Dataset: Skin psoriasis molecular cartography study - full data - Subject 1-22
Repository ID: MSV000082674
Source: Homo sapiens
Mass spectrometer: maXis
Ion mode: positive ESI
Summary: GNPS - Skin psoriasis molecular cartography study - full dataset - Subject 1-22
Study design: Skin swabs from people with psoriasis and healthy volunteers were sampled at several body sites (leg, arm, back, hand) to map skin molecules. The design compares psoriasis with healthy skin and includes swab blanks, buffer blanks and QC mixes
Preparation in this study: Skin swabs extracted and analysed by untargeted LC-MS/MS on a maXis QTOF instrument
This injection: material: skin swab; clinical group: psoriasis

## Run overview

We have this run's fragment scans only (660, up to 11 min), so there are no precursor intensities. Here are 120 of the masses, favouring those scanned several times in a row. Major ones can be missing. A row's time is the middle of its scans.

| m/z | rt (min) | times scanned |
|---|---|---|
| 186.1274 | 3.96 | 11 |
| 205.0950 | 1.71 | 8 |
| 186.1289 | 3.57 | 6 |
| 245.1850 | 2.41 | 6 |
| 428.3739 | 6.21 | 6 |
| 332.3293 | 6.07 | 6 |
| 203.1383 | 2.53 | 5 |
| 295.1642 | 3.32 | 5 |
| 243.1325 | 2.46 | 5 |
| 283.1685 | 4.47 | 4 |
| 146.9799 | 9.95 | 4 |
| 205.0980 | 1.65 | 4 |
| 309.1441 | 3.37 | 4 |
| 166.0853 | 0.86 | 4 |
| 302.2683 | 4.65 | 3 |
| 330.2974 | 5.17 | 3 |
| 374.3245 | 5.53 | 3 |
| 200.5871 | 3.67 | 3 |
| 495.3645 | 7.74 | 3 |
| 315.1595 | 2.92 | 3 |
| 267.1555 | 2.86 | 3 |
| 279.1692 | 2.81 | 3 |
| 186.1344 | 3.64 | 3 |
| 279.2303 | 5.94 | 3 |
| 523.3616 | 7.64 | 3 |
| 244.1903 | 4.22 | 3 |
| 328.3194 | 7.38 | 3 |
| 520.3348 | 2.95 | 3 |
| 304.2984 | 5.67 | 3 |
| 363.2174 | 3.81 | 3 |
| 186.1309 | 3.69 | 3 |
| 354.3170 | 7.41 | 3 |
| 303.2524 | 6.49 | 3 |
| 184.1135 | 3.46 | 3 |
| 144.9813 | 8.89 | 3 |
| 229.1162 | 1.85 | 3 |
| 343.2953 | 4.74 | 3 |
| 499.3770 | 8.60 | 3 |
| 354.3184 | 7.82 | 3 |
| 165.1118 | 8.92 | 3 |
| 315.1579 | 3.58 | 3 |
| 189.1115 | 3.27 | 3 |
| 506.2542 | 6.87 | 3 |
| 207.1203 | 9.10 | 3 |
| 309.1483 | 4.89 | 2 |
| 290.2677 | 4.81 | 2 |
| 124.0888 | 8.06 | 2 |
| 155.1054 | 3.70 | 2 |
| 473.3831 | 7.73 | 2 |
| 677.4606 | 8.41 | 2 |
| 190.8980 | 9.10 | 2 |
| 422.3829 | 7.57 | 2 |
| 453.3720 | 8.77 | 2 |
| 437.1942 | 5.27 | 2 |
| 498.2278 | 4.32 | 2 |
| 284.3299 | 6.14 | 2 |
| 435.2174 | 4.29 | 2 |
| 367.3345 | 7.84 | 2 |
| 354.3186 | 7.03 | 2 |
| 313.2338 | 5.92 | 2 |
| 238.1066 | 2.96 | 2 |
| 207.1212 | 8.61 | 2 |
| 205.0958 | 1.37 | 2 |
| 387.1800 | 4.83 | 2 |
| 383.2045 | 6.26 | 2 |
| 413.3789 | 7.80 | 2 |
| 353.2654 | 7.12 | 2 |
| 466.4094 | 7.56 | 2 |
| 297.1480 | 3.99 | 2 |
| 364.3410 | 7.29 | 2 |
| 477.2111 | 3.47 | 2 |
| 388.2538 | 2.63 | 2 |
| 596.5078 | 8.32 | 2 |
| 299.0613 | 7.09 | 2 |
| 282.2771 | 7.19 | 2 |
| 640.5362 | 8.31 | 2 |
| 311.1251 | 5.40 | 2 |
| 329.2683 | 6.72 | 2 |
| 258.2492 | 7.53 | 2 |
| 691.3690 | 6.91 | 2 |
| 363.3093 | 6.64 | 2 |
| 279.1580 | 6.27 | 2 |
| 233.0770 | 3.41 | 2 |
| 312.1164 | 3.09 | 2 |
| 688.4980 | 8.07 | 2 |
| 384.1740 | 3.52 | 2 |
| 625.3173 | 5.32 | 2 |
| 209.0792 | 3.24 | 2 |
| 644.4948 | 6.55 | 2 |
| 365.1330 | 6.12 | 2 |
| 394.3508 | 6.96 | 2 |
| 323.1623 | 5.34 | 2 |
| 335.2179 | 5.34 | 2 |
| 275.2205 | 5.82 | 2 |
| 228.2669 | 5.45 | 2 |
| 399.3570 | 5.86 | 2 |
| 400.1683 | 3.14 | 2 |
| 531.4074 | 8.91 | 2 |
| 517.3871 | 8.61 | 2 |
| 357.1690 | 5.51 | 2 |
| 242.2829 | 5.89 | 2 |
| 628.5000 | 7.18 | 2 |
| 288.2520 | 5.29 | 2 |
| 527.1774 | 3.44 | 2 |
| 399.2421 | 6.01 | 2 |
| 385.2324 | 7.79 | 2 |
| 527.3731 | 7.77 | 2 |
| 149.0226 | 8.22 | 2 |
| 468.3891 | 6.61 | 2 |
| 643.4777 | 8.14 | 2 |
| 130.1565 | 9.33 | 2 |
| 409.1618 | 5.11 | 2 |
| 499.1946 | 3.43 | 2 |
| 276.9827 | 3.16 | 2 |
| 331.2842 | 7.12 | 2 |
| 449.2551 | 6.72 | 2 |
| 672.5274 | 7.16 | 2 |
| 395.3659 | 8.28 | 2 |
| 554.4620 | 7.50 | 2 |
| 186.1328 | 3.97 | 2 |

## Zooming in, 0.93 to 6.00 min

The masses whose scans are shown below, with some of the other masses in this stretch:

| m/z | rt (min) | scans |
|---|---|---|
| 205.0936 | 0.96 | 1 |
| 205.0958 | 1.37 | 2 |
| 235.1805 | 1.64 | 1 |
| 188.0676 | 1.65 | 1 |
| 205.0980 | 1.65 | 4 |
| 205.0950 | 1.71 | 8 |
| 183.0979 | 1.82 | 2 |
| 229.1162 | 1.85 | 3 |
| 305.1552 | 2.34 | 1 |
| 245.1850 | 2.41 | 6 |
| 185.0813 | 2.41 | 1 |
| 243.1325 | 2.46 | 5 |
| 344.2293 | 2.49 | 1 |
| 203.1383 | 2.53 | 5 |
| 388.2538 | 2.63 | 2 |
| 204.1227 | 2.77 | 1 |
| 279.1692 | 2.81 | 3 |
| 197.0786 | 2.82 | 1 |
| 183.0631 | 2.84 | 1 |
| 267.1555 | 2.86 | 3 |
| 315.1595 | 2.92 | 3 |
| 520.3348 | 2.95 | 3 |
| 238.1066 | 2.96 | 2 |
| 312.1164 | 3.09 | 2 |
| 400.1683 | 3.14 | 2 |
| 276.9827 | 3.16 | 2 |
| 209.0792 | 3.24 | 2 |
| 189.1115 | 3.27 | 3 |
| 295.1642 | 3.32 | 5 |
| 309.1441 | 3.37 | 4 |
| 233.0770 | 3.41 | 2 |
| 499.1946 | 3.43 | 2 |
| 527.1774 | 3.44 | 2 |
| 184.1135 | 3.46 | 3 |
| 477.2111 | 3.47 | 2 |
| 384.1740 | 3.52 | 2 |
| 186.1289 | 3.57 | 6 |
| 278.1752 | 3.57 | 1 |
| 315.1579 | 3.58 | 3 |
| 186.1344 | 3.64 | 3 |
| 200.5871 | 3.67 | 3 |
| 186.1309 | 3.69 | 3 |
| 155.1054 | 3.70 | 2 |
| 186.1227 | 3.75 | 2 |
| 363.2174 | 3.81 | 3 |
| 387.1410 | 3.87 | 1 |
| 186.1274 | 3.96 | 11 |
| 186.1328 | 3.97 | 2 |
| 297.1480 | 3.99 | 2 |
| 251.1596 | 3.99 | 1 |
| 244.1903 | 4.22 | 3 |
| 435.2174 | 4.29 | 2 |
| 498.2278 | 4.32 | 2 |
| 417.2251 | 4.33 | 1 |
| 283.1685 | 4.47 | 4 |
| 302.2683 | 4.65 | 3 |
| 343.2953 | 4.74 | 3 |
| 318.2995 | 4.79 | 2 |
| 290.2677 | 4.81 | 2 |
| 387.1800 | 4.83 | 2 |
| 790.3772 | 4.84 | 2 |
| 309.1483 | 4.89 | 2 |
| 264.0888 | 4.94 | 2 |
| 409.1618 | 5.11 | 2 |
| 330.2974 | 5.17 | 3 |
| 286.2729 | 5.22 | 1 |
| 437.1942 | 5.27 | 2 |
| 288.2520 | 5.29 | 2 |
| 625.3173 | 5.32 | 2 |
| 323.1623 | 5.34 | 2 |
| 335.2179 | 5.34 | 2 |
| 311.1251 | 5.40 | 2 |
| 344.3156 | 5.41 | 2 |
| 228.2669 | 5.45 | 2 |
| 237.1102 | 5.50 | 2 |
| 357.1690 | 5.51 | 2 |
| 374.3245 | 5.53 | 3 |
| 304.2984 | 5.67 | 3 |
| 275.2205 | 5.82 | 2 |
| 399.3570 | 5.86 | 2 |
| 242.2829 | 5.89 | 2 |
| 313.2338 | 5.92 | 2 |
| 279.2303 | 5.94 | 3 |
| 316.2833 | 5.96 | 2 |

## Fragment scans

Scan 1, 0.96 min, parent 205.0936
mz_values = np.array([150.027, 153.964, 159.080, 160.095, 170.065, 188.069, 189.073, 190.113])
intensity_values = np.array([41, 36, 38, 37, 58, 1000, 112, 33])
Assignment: Tentative formulas, best first: C9H12F3N2+ 0.35.

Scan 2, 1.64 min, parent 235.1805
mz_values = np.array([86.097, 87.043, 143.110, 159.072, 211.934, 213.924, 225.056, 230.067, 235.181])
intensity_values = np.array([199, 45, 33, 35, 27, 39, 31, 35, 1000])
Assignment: Best ion formula, uncertain: C14H23N2O+.

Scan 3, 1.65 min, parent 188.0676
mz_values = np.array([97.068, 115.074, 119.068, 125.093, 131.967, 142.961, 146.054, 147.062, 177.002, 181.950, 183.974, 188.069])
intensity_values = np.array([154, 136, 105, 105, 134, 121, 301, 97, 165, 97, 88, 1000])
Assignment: Best ion formula, uncertain: C9H11NNaO2+. This scan alone may not settle the call.

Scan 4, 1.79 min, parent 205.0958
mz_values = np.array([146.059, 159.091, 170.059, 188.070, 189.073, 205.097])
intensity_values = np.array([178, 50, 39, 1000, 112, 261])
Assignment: [M+H]+ of C11H12N2O2, probably Tryptophan, NC(Cc1c[nH]c2ccccc12)C(=O)O. Estimated probability 0.82.
Peak assignments:
- 205.097 = C11H13N2O2+ (precursor)
- 188.070 = C11H10NO2+ (NH3 lost)
- 159.091 = C10H11N2+ tryptophan immonium
- 146.059 = C9H8NO+ (C2H5NO lost)
Candidates for C11H12N2O2 [M+H]+, with the chance of each:
- Tryptophan, NC(Cc1c[nH]c2ccccc12)C(=O)O, p=82%
- something else, p=18%

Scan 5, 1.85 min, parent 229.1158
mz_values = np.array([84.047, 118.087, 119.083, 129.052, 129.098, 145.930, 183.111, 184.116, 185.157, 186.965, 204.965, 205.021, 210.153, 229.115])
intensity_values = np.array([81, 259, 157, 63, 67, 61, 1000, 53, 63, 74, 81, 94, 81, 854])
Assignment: Losses from the precursor: CH2O2 to 183.111. Small ions: 118.087 C5H12NO2+.

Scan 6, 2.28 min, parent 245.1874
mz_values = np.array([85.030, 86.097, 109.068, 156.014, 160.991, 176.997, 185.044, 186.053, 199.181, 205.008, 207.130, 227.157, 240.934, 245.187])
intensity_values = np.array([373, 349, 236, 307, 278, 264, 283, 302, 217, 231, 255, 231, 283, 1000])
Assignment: Best ion formula, uncertain: C12H25N2O3+. This scan alone may not settle the call. Much of the strong signal is not assigned to this ion.

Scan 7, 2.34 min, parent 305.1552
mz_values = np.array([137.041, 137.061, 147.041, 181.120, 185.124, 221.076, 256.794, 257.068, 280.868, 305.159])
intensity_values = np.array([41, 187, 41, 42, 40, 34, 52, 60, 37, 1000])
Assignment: Best ion formula, uncertain: C12H26NaO7+. Another ion of the same compound would help confirm this.

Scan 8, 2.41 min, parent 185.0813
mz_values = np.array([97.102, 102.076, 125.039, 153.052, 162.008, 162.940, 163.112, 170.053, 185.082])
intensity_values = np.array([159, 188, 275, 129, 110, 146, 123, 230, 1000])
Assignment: Ion formula C9H13O4+; adduct and structure open. This scan alone may not settle the call. Much of the strong signal is not assigned to this ion.

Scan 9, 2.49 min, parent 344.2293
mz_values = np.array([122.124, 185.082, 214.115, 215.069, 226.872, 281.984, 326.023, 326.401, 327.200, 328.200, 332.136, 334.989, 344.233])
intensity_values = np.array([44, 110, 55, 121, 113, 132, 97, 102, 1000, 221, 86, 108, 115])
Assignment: [M+NH4]+ of C14H30O8, probably heptaethylene glycol, OCCOCCOCCOCCOCCOCCOCCO. This scan alone may not settle the call. Estimated probability 0.86.
Peak assignments:
- 327.200 = C14H31O8+ (NH3 lost)
- 185.082 = C9H13O4+
Candidates for C14H30O8 [M+NH4]+, with the chance of each:
- heptaethylene glycol, OCCOCCOCCOCCOCCOCCOCCO, p=86%
- something else, p=14%

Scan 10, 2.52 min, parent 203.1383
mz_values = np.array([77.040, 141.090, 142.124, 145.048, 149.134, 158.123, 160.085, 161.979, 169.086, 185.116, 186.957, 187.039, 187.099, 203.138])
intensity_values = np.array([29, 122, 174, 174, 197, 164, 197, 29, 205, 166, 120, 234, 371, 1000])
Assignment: Best ion formula, uncertain: C9H19N2O3+. This scan alone may not settle the call. Much of the strong signal is not assigned to this ion.

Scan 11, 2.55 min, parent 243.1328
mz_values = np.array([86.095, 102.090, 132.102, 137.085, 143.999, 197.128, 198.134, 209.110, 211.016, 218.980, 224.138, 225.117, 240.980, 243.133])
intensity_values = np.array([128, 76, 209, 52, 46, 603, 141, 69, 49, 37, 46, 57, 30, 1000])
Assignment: Ion C11H19N2O4+, likely [M+H]+ of C11H18N2O4; structure open. Estimated probability 0.92. Likely class: Carboxylic acids and derivatives. This scan alone may not settle the call.
Peak assignments:
- 243.133 = C11H19N2O4+ (precursor)
- 197.128 = C10H17N2O2+ (CH2O2 lost)
- 132.102 = C6H14NO2+ (C5H5NO2 lost)
- 102.090 = C5H12NO+ (C6H7NO3 lost)
- 86.095 = C5H12N+ (C6H7NO4 lost)
Candidates for C11H18N2O4 [M+H]+, with the chance of each:
- Pyroglutamylleucine, CC(C)CC(NC(=O)C1CCC(=O)N1)C(=O)O, p=31%
- PyroglutamylIsoleucine, CCC(C)C(NC(=O)C1CCC(=O)N1)C(=O)O, p=26%
- 2-[(5-oxopyrrolidine-2-carbonyl)amino]hexanoic acid, CCCCC(NC(=O)C1CCC(=O)N1)C(=O)O, p=9%
- something else, p=34%

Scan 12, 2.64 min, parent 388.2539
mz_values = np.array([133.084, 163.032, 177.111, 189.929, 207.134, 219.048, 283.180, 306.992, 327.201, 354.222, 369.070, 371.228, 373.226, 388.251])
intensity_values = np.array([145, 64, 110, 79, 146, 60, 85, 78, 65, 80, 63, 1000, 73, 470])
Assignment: [M+NH4]+ of C16H34O9, probably Octaethylene glycol, OCCOCCOCCOCCOCCOCCOCCOCCO. Estimated probability 0.85. Likely class: Organooxygen compounds. This scan alone may not settle the call.
Peak assignments:
- 388.251 = C16H38NO9+ (precursor)
- 371.228 = C16H35O9+ (NH3 lost)
- 327.201 = C14H31O8+ (*OCCOCCOCCOCCOCCOCCOCCO)
- 177.111 = C8H17O4+ (*CCOCCOCCOCCO)
Candidates for C16H34O9 [M+NH4]+, with the chance of each:
- Octaethylene glycol, OCCOCCOCCOCCOCCOCCOCCOCCO, p=85%
- something else, p=15%

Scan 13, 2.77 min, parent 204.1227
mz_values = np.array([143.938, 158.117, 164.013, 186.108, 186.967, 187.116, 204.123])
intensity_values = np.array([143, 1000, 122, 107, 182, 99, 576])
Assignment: Ion formula C9H18NO4+; adduct and structure open. Estimated probability 1.00. Likely class: Carboxylic acids and derivatives.
Peak assignments:
- 204.123 = C9H18NO4+ (precursor)
- 158.117 = C8H16NO2+ (CH2O2 lost)

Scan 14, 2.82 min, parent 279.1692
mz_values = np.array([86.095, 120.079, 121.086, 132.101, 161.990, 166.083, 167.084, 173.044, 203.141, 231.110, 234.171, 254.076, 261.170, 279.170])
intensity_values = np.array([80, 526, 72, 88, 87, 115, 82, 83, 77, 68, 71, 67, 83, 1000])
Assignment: Best ion formula, uncertain: C15H23N2O3+. Estimated probability 0.87. Likely class: Carboxylic acids and derivatives.
Peak assignments:
- 279.170 = C15H23N2O3+ (precursor)
- 167.084 = C13H11+
- 132.101 = C6H14NO2+ (C9H9NO lost)
- 121.086 = C5H13O3+ (C10H10N2 lost)
- 120.079 = C8H10N+ (C7H13NO3 lost)
Candidates for C15H22N2O3 [M+H]+, with the chance of each:
- 2-(2-aminohexanoylamino)-3-phenylpropanoic acid, CCCCC(N)C(=O)NC(Cc1ccccc1)C(=O)O, p=5%
- H-Ile-Phe, CCC(C)C(N)C(=O)NC(Cc1ccccc1)C(=O)O, p=4%
- 2-(6-aminohexanoylamino)-3-phenylpropanoic acid, NCCCCCC(=O)NC(Cc1ccccc1)C(=O)O (in silico), p=4%
- H-Leu-Phe-OH, CC(C)CC(N)C(=O)NC(Cc1ccccc1)C(=O)O, p=3%
- H-Phe-Leu-OH, CC(C)CC(NC(=O)C(N)Cc1ccccc1)C(=O)O, p=3%
- something else, p=81%

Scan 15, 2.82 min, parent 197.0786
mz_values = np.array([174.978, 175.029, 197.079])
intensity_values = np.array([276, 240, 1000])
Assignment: Best ion formula, uncertain: C8H14NaO4+. This scan alone may not settle the call.

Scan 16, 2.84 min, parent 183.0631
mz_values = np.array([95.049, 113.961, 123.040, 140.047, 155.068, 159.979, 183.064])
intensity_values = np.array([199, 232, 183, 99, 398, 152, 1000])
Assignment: Best ion formula, uncertain: C7H12NaO4+. This scan alone may not settle the call. Estimated probability 0.71.
Peak assignments:
- 183.064 = C7H12NaO4+ (precursor)
- 155.068 = C6H12NaO3+ (CO lost)
- 123.040 = C5H8NaO2+ (C2H4O2 lost)
- 95.049 = C6H7O+
Candidates for C7H12O4 [M+Na]+, with the chance of each:
- Propylene glycol diacetate, CC(=O)OCC(C)OC(C)=O, p=22%
- 1,3-Diacetoxypropane, CC(=O)OCCCOC(C)=O, p=8%
- Catathelasmol D, CC(=O)OCCCC(=O)CO, p=5%
- something else, p=65%

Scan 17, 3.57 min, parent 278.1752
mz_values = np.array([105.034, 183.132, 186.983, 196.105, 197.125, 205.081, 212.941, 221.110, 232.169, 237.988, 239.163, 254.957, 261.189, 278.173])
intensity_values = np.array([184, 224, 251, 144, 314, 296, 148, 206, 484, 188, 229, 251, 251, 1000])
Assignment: Best ion formula, uncertain: C16H24NO3+. Much of the strong signal is not assigned to this ion.

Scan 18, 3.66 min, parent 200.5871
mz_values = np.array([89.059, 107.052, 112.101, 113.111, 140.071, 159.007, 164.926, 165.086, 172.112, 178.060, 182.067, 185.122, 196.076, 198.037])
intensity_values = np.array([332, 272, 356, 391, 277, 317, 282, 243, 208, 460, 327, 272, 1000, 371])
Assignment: Unassigned.

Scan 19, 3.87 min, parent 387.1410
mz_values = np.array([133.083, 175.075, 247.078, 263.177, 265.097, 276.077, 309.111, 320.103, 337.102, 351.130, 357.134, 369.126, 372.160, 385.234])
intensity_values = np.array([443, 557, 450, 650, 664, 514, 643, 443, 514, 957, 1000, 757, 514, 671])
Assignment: Best ion formula, uncertain: C21H23O7+. This scan alone may not settle the call. Much of the strong signal is not assigned to this ion.

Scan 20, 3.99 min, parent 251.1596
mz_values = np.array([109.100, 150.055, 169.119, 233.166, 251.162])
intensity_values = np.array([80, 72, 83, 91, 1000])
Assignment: Best ion formula, uncertain: C13H24NaO3+. This scan alone may not settle the call. Estimated probability 0.80.
Peak assignments:
- 251.162 = C13H24NaO3+ (precursor)
- 169.119 = C8H18NaO2+ (C5H6O lost)
Candidates for C13H24O3 [M+Na]+, with the chance of each:
- CC1CCC(C(C)C)C2(C1)OCC(O)CO2, p=14%
- something else, p=86%

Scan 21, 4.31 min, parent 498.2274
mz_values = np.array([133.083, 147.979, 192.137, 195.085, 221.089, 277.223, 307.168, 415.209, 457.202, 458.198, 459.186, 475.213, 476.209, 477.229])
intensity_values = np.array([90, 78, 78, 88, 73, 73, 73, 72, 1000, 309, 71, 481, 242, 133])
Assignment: Best ion formula, uncertain: C32H28N5O+. Estimated probability 0.68.
Peak assignments:
- 458.198 = C29H24N5O+ (C3H4 lost)
- 457.202 = C30H25N4O+ (C2H3N lost)

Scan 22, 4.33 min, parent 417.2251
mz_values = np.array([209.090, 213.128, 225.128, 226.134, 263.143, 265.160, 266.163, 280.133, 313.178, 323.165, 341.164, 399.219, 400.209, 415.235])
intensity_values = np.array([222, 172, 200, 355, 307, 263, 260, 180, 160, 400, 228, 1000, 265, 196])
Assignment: [M+H]+ of C24H32O6; best candidate, uncertain: Desonide, CC1(C)OC2CC3C4CCC5=CC(=O)C=CC5(C)C4C(O)CC3(C)C2(C(=O)CO)O1.

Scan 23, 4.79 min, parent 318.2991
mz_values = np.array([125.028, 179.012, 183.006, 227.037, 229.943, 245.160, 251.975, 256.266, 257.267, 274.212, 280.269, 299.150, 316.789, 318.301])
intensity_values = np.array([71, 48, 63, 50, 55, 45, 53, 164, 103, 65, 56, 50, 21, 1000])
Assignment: Ion formula C18H40NO3+; adduct and structure open.

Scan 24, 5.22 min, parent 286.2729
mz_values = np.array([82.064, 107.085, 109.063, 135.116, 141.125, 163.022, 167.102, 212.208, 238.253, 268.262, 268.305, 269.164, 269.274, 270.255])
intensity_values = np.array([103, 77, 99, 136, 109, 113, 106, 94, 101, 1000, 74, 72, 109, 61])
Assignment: Ion C17H36NO2+, likely [M+H]+ of C17H35NO2; structure open. Estimated probability 0.92.
Peak assignments:
- 268.262 = C17H34NO+ (H2O lost)
- 238.253 = C16H32N+ (CH4O2 lost)
- 135.116 = C10H15+
- 107.085 = C8H11+
- 82.064 = C5H8N+

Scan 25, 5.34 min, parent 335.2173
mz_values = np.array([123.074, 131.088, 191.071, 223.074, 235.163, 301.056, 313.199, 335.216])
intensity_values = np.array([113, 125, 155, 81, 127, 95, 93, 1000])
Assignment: Best ion formula, uncertain: C18H32NaO4+. This scan alone may not settle the call.

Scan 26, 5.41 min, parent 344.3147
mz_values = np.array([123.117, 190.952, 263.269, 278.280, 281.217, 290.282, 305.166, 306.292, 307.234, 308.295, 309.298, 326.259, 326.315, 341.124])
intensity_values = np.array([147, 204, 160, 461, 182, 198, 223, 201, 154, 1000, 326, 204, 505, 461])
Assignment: Ion formula C20H42NO3+; adduct and structure open. Much of the strong signal is not assigned to this ion.

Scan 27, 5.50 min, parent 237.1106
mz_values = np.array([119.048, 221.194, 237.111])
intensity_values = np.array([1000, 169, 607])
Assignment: Ion C13H17O4+, likely [M+H]+ of C13H16O4; structure open. This scan alone may not settle the call. Estimated probability 0.79.
Peak assignments:
- 237.111 = C13H17O4+ (precursor)
- 119.048 = C8H7O+ (C5H10O3 lost)

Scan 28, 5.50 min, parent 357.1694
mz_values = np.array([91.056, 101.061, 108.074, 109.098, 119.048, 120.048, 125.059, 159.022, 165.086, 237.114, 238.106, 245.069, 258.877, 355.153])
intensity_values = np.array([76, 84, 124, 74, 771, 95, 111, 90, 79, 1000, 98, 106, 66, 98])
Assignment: Best ion formula, uncertain: C21H25O5+. This scan alone may not settle the call.

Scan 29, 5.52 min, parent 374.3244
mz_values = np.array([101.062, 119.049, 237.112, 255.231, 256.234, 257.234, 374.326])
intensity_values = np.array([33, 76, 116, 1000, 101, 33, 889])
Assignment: [M]+ of C21H44NO4; a weak lead is bis(2-hydroxyethyl)-methyl-(2-tetradecanoyloxyethyl)azanium, CCCCCCCCCCCCCC(=O)OCC[N+](C)(CCO)CCO or something close to it. Estimated probability 0.56.
Peak assignments:
- 374.326 = C21H44NO4+ (precursor)
- 255.231 = C16H31O2+ (C5H13NO2 lost)
- 119.049 = C8H7O+

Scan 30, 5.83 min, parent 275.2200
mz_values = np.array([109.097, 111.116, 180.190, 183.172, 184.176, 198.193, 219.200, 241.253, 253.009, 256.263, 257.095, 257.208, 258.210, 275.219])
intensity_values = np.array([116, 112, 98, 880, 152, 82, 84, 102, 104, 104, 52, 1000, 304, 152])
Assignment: Ion formula C15H31O4+; adduct and structure open. This scan alone may not settle the call. Much of the strong signal is not assigned to this ion.

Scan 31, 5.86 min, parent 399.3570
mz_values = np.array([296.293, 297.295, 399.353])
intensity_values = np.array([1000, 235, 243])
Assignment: [M+H]+ of C23H46N2O3; probably pendecamaine, CCCCCCCCCCCCCCCC(=O)NCCC[N+](C)(C)CC(=O)[O-] or a near isomer. Estimated probability 0.80.
Peak assignments:
- 399.353 = C23H47N2O3+ (precursor)
- 296.293 = C19H38NO+ (C4H9NO2 lost)

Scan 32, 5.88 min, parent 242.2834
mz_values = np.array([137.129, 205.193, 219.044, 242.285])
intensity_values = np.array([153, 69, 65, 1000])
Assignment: Ion formula C16H36N+; adduct and structure open.

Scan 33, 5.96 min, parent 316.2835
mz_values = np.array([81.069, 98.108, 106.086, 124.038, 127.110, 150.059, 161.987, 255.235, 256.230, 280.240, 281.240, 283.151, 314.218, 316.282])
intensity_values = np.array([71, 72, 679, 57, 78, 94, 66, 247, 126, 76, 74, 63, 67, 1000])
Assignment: Ion C18H38NO3+, likely [M+H]+ of C18H37NO3; structure open. Estimated probability 0.94.
Peak assignments:
- 316.282 = C18H38NO3+ (precursor)
- 106.086 = C4H12NO2+
- 81.069 = C6H9+
Candidates for C18H37NO3 [M+H]+, with the chance of each:
- N,N-bis(2-hydroxyethyl)tetradecanamide, CCCCCCCCCCCCCC(=O)N(CCO)CCO, p=34%
- something else, p=66%

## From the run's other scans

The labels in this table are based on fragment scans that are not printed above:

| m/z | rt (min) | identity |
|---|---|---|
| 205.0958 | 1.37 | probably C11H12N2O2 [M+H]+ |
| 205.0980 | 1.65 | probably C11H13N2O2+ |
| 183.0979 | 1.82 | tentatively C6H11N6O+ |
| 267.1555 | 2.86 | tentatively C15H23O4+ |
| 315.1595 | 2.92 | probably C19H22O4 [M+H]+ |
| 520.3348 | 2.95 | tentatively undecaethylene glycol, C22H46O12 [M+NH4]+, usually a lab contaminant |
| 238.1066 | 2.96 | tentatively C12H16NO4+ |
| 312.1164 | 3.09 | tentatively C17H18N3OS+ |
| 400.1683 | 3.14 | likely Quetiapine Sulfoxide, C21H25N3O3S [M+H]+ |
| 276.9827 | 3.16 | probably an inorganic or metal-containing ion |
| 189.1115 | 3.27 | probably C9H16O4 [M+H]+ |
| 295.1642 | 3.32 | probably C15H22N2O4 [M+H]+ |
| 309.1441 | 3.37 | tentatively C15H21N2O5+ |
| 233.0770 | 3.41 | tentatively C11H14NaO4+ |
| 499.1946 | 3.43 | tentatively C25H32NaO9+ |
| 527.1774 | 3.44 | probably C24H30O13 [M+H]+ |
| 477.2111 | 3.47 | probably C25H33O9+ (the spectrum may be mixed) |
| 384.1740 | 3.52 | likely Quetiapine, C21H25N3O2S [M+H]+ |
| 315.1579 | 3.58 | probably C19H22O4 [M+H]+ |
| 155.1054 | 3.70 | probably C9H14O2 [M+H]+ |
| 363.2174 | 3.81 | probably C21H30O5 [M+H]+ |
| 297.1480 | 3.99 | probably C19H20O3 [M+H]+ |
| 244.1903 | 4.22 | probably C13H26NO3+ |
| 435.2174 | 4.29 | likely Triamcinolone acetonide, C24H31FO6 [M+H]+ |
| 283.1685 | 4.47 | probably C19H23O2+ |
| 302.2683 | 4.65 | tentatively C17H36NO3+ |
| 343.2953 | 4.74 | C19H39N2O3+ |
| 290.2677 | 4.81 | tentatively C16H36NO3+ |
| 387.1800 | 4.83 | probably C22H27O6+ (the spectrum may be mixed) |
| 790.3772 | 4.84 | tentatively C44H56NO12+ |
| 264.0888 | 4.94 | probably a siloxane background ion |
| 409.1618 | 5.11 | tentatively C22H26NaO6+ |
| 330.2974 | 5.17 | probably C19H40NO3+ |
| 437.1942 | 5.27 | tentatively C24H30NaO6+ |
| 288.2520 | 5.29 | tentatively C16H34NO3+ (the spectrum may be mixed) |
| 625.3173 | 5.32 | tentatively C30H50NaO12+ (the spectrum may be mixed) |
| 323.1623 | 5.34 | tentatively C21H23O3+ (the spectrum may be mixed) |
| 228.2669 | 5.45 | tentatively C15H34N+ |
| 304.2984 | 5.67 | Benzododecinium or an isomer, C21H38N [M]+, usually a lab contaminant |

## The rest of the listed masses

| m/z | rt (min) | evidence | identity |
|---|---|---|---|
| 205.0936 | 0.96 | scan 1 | not assigned |
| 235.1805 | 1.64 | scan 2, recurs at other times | tentatively C14H23N2O+ (perhaps background, or a peak's tail) |
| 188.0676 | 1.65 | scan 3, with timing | tentatively C9H11NNaO2+, though it may just be [M+H-NH3]+ of the molecule that gives 205.0950 (likely Tryptophan) |
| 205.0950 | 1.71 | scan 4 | likely Tryptophan, C11H12N2O2 [M+H]+ |
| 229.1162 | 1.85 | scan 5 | not assigned |
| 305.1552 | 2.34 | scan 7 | tentatively C12H26NaO7+ |
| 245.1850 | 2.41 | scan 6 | tentatively C12H25N2O3+ (the spectrum may be mixed) |
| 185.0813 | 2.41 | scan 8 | probably C9H13O4+ (the spectrum may be mixed) |
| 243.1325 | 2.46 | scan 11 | probably C11H18N2O4 [M+H]+ |
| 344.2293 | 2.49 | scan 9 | likely heptaethylene glycol, C14H30O8 [M+NH4]+, usually a lab contaminant |
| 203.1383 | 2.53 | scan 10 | tentatively C9H19N2O3+ (the spectrum may be mixed) |
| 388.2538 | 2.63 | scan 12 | likely Octaethylene glycol, C16H34O9 [M+NH4]+, usually a lab contaminant |
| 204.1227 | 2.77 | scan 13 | C9H18NO4+ |
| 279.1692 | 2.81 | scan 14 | tentatively C15H23N2O3+ |
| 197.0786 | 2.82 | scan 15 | tentatively C8H14NaO4+ |
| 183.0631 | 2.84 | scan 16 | tentatively C7H12NaO4+ |
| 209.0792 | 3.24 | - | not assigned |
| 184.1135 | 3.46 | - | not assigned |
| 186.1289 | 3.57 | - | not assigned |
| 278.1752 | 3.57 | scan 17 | tentatively C16H24NO3+ (the spectrum may be mixed) |
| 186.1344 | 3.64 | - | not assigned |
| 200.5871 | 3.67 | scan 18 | not assigned |
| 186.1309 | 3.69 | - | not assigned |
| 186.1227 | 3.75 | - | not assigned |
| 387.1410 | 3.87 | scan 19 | tentatively C21H23O7+ (the spectrum may be mixed) |
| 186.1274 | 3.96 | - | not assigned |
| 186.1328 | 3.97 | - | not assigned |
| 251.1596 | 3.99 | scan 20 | tentatively C13H24NaO3+ |
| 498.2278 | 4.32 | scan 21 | tentatively C32H28N5O+ |
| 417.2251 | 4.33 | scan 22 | tentatively Desonide, C24H32O6 [M+H]+ |
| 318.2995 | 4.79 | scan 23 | probably C18H40NO3+ |
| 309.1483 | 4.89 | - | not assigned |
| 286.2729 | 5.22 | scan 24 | probably C17H35NO2 [M+H]+ |
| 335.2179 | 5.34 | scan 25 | tentatively C18H32NaO4+ |
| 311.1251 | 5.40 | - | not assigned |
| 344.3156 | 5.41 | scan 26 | probably C20H42NO3+ (the spectrum may be mixed) |
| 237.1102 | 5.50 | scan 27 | probably C13H16O4 [M+H]+ |
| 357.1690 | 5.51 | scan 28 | tentatively C21H25O5+ |
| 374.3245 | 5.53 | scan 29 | tentatively bis(2-hydroxyethyl)-methyl-(2-tetradecanoyloxyethyl)azanium or an isomer, C21H44NO4 [M]+, usually a lab contaminant |
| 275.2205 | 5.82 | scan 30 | probably C15H31O4+ (the spectrum may be mixed) |
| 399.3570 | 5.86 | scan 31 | likely pendecamaine or an isomer, C23H46N2O3 [M+H]+, usually a lab contaminant |
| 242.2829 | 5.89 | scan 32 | probably C16H36N+ |
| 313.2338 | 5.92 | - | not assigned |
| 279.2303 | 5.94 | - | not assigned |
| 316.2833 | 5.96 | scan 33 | probably C18H37NO3 [M+H]+ |